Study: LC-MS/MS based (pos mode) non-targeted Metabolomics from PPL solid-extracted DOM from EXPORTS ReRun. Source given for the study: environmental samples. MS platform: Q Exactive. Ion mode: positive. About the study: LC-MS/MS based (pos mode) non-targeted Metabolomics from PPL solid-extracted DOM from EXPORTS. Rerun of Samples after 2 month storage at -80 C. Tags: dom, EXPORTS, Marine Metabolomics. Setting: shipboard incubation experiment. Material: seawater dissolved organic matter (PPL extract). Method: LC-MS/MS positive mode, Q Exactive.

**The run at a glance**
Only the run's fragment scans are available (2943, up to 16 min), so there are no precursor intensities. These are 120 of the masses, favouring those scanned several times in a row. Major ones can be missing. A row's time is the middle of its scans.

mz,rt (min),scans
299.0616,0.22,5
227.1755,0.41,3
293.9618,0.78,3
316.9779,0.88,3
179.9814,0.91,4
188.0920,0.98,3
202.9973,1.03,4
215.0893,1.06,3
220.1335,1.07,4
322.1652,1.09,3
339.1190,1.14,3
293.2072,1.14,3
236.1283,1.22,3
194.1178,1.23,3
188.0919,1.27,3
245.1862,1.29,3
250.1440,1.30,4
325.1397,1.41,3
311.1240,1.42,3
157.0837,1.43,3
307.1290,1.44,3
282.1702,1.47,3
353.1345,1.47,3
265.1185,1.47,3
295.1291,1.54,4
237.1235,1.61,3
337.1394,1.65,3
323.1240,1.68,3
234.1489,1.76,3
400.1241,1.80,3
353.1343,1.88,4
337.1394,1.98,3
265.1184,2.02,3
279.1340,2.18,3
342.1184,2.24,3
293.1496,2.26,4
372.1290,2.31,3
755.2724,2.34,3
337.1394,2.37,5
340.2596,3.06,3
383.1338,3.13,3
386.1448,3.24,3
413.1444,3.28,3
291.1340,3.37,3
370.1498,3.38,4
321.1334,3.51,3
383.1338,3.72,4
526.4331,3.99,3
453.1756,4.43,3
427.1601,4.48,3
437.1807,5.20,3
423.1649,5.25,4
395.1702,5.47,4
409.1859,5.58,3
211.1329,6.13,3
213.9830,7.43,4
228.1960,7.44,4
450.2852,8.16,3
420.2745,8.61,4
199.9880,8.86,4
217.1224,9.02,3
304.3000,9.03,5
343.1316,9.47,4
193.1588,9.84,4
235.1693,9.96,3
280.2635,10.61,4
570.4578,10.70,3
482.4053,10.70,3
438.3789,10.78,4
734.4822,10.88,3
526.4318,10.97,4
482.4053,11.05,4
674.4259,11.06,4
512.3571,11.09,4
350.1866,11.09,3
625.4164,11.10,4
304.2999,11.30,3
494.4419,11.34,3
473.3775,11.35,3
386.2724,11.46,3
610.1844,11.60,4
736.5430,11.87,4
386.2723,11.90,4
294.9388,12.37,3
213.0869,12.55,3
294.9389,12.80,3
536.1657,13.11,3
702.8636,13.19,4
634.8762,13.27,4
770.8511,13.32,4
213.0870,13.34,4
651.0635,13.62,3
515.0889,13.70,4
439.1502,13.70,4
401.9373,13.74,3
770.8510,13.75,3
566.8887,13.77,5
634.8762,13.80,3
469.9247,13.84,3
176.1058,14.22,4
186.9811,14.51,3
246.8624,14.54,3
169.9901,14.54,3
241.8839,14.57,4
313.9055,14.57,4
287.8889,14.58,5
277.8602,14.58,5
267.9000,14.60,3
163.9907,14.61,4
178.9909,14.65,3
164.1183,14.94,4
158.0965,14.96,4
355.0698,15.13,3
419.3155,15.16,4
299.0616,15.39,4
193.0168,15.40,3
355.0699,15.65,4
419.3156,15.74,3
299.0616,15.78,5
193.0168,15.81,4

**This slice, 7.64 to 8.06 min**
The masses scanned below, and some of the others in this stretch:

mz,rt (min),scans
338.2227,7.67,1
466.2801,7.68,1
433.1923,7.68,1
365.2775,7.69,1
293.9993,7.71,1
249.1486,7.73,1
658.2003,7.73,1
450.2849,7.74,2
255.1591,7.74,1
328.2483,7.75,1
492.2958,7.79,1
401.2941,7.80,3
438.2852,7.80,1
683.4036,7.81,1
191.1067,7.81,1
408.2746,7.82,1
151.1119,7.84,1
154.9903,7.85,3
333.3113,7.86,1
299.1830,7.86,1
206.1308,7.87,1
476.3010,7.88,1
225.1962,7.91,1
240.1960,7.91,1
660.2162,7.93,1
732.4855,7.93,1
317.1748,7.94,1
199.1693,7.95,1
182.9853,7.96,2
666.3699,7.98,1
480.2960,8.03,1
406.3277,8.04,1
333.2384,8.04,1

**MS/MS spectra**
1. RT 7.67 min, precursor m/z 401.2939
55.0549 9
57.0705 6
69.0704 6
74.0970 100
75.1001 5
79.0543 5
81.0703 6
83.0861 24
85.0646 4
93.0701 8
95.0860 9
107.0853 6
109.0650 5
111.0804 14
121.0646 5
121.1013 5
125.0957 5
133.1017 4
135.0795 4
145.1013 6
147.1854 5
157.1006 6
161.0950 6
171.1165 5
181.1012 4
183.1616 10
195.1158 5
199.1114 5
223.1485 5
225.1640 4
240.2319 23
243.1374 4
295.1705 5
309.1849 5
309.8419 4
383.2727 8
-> Low-mass fragments fit 145.1013 C11H13+, 111.0804 C7H11O+, 95.0860 C7H11+, 93.0701 C7H9+, 83.0861 C6H11+, 81.0703 C6H9+, 79.0543 C6H7+, 74.0970 C4H12N+, 69.0704 C5H9+, 57.0705 C4H9+. No confident formula. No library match.

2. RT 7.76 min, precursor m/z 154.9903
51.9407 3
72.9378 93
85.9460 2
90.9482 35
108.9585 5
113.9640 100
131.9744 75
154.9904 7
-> Likely inorganic or metal-containing ion. Estimated probability 0.80.

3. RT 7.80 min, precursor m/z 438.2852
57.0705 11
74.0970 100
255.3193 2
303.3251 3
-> Tentative composition C24H40NO6+. This scan alone may not settle the call. Estimated probability 0.70.
Annotated peaks:
  m/z 57.0705 C4H9+
  m/z 74.0970 C4H12N+

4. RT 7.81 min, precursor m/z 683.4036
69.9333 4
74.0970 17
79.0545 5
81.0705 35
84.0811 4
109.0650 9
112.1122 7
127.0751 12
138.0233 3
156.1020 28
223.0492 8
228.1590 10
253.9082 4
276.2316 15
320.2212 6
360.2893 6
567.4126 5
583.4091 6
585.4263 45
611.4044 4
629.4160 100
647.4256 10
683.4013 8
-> Low-mass fragments fit 156.1020 C8H14NO2+, 112.1122 C7H14N+, 109.0650 C7H9O+, 81.0705 C6H9+, 74.0970 C4H12N+. No confident formula. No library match.

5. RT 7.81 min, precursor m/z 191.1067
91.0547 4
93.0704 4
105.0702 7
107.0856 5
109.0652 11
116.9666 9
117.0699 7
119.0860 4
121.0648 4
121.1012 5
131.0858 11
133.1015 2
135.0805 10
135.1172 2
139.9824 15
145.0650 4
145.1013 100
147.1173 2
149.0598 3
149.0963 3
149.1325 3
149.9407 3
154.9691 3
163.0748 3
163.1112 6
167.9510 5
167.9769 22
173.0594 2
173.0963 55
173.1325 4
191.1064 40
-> The ion is C12H15O2+. Estimated probability 1.00.
Possible structures for C12H14O2 [M+H]+ (probability):
  14% Ligustilide, CCCC=C1OC(=O)C2=C1CCC=C2
  86% none of these
Annotated peaks:
  m/z 105.0702 C8H9+ (C4H6O2 lost)
  m/z 107.0856 C8H11+ (C4H4O2 lost)
  m/z 109.0652 C7H9O+ (C5H6O lost)
  m/z 117.0699 C9H9+ (C3H6O2 lost)
  m/z 119.0860 C9H11+ (C3H4O2 lost)
  m/z 121.1012 C9H13+ (C3H2O2 lost)
  m/z 131.0858 C10H11+ (C2H4O2 lost)
  m/z 135.0805 C9H11O+ (C3H4O lost)
  m/z 145.1013 C11H13+ (CH2O2 lost)
  m/z 173.0963 C12H13O+ (H2O lost)
  m/z 191.1064 C12H15O2+ precursor

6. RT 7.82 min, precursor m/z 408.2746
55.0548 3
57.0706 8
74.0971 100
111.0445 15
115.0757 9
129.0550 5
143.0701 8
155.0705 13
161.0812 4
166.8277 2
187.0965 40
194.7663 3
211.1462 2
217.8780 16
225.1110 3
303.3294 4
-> Tentative composition C23H38NO5+. Estimated probability 0.79.
Annotated peaks:
  m/z 57.0706 C4H9+
  m/z 74.0971 C4H12N+
  m/z 111.0445 C6H7O2+
  m/z 115.0757 C6H11O2+
  m/z 129.0550 C6H9O3+
  m/z 143.0701 C7H11O3+
  m/z 155.0705 C8H11O3+
  m/z 161.0812 C7H13O4+
  m/z 187.0965 C9H15O4+

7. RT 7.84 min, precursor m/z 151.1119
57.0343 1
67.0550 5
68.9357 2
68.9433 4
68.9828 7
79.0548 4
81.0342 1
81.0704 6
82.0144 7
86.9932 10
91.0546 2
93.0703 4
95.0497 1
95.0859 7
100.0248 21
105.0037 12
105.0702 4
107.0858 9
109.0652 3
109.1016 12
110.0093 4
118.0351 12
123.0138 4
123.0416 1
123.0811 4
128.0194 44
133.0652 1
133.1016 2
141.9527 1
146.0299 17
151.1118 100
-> The ion is C10H15O+.

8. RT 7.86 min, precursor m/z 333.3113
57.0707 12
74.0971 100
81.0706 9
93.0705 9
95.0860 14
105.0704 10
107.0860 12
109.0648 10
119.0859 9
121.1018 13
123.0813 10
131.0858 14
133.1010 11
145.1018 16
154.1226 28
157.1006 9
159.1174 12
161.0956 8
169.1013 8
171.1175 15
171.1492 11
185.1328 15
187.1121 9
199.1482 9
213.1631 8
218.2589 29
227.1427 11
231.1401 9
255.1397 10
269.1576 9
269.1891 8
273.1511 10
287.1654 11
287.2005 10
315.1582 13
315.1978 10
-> Low-mass fragments fit 131.0858 C10H11+, 123.0813 C8H11O+, 121.1018 C9H13+, 119.0859 C9H11+, 109.0648 C7H9O+, 107.0860 C8H11+, 105.0704 C8H9+, 95.0860 C7H11+, 93.0705 C7H9+, 81.0706 C6H9+, 74.0971 C4H12N+. Candidate ion formulas, none certain: C18H41N2O3+ 0.19. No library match.

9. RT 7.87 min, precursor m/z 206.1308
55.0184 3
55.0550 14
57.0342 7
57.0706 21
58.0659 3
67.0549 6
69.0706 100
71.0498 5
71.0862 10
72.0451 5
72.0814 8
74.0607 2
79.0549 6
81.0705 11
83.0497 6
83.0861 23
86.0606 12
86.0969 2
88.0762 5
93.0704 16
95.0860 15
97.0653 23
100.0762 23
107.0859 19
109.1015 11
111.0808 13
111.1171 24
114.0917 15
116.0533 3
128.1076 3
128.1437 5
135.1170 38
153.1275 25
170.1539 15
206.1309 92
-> Neutral losses: HCl to 170.1539. Low-mass fragments fit 153.1275 C10H17O+, 135.1170 C10H15+, 128.1437 C8H18N+, 114.0917 C6H12NO+, 111.1171 C8H15+, 111.0808 C7H11O+, 109.1015 C8H13+, 107.0859 C8H11+, 100.0762 C5H10NO+, 97.0653 C6H9O+, 95.0860 C7H11+, 93.0704 C7H9+, 88.0762 C4H10NO+, 86.0606 C4H8NO+, 83.0861 C6H11+, 83.0497 C5H7O+, 81.0705 C6H9+, 79.0549 C6H7+, 72.0814 C4H10N+, 71.0862 C5H11+, 71.0498 C4H7O+, 69.0706 C5H9+. No confident formula. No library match.

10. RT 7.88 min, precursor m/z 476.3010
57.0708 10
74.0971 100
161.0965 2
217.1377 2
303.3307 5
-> Tentative composition C27H42NO6+. This scan alone may not settle the call. Estimated probability 0.73.
Annotated peaks:
  m/z 57.0708 C4H9+
  m/z 74.0971 C4H12N+

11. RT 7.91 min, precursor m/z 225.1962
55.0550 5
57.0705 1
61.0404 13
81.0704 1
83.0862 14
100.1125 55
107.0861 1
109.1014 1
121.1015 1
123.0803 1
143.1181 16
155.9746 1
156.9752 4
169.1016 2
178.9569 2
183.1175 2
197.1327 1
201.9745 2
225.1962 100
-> Best structure, with high confidence: Dicyclohexylurea, O=C(NC1CCCCC1)NC1CCCCC1 (C13H24N2O, [M+H]+). Estimated probability 0.96.
Possible structures for C13H24N2O [M+H]+ (probability):
  96% Dicyclohexylurea, O=C(NC1CCCCC1)NC1CCCCC1
  4% none of these
Annotated peaks:
  m/z 55.0550 C4H7+
  m/z 83.0862 C6H11+ (*C1CCCCC1)
  m/z 100.1125 C6H14N+ (*NC1CCCCC1)
  m/z 143.1181 C7H15N2O+ (*NC(=O)NC1CCCCC1)
  m/z 225.1962 C13H25N2O+ precursor

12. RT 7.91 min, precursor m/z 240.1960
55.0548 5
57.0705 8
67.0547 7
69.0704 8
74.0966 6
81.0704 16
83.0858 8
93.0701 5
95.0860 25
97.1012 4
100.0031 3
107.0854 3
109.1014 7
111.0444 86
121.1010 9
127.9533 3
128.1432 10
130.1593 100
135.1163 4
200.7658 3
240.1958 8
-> C14H26NO2+; most likely C14H25NO2 as [M+H]+. No structure assigned. Estimated probability 0.88.
Possible structures for C14H25NO2 [M+H]+ (probability):
  45% [5-[(octylamino)methyl]furan-2-yl]methanol, CCCCCCCCNCc1ccc(CO)o1
  24% [5-[(dibutylamino)methyl]furan-2-yl]methanol, CCCCN(CCCC)Cc1ccc(CO)o1
  4% [5-[[bis(2-methylpropyl)amino]methyl]furan-2-yl]methanol, CC(C)CN(Cc1ccc(CO)o1)CC(C)C
  27% none of these
Annotated peaks:
  m/z 55.0548 C4H7+
  m/z 57.0705 C4H9+
  m/z 67.0547 C5H7+
  m/z 69.0704 C5H9+
  m/z 74.0966 C4H12N+
  m/z 81.0704 C6H9+
  m/z 83.0858 C6H11+
  m/z 93.0701 C7H9+
  m/z 95.0860 C7H11+
  m/z 109.1014 C8H13+
  m/z 111.0444 C6H7O2+
  m/z 121.1010 C9H13+
  m/z 128.1432 C8H18N+
  m/z 130.1593 C8H20N+
  m/z 240.1958 C14H26NO2+ precursor

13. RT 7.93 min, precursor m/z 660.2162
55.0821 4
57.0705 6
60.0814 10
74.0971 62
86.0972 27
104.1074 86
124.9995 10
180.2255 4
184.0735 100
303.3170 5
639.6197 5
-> Low-mass fragments fit 104.1074 C5H14NO+, 86.0972 C5H12N+, 74.0971 C4H12N+, 60.0814 C3H10N+, 57.0705 C4H9+. Possible markers: 104.1074 (choline). Candidate ion formulas, none certain: C32H35N3NaO11+ 0.17. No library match.

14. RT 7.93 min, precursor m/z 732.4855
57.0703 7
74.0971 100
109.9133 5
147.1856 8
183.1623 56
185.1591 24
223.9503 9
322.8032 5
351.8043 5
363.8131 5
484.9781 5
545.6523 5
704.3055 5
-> Low-mass fragments fit 74.0971 C4H12N+, 57.0703 C4H9+. No confident formula. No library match.

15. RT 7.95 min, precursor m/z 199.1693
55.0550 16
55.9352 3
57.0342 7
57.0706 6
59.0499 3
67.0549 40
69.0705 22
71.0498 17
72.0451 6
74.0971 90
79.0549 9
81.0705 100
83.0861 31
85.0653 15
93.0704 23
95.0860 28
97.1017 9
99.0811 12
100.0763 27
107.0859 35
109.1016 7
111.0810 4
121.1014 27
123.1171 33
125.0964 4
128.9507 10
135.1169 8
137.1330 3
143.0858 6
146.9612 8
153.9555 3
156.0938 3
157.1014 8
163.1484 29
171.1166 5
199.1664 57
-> Neutral losses: 2 H2O to 163.1484. Low-mass fragments fit 123.1171 C9H15+, 109.1016 C8H13+, 99.0811 C6H11O+, 97.1017 C7H13+, 95.0860 C7H11+, 85.0653 C5H9O+, 83.0861 C6H11+, 81.0705 C6H9+, 71.0498 C4H7O+, 69.0705 C5H9+, 67.0549 C5H7+. No confident formula. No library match.

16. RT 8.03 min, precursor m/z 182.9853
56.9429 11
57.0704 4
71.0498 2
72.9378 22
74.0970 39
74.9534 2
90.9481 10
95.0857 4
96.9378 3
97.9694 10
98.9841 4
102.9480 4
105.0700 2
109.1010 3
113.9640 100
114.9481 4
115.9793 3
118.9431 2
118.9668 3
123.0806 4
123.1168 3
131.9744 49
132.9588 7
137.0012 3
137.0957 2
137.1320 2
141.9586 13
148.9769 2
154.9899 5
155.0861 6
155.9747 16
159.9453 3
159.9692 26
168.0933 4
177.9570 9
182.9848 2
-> Likely inorganic or metal-containing ion. Estimated probability 0.80.

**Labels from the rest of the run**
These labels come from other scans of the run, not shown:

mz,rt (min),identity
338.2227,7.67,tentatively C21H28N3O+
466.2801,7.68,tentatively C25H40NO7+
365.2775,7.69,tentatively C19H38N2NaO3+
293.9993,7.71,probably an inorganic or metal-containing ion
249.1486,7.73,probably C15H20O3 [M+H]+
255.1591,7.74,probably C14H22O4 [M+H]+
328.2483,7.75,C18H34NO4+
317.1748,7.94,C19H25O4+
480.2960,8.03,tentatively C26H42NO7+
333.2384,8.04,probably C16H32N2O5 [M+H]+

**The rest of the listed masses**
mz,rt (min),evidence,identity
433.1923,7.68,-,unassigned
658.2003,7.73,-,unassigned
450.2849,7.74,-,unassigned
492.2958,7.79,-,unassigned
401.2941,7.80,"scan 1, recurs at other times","unassigned (perhaps background, or a peak's tail)"
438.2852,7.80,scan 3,tentatively C24H40NO6+
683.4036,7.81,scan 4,unassigned
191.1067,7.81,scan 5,C12H15O2+
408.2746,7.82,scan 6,tentatively C23H38NO5+
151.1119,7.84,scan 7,probably C10H15O+
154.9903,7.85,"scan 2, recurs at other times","probably an inorganic or metal-containing ion (perhaps background, or a peak's tail)"
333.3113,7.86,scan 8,unassigned
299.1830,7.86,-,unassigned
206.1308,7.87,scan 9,unassigned
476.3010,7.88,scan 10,tentatively C27H42NO6+
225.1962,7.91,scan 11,"Dicyclohexylurea, C13H24N2O [M+H]+, usually a lab contaminant"
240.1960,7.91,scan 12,probably C14H25NO2 [M+H]+
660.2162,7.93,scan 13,unassigned
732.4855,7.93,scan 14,unassigned
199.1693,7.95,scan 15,unassigned
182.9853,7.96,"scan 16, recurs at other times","probably an inorganic or metal-containing ion (perhaps background, or a peak's tail)"
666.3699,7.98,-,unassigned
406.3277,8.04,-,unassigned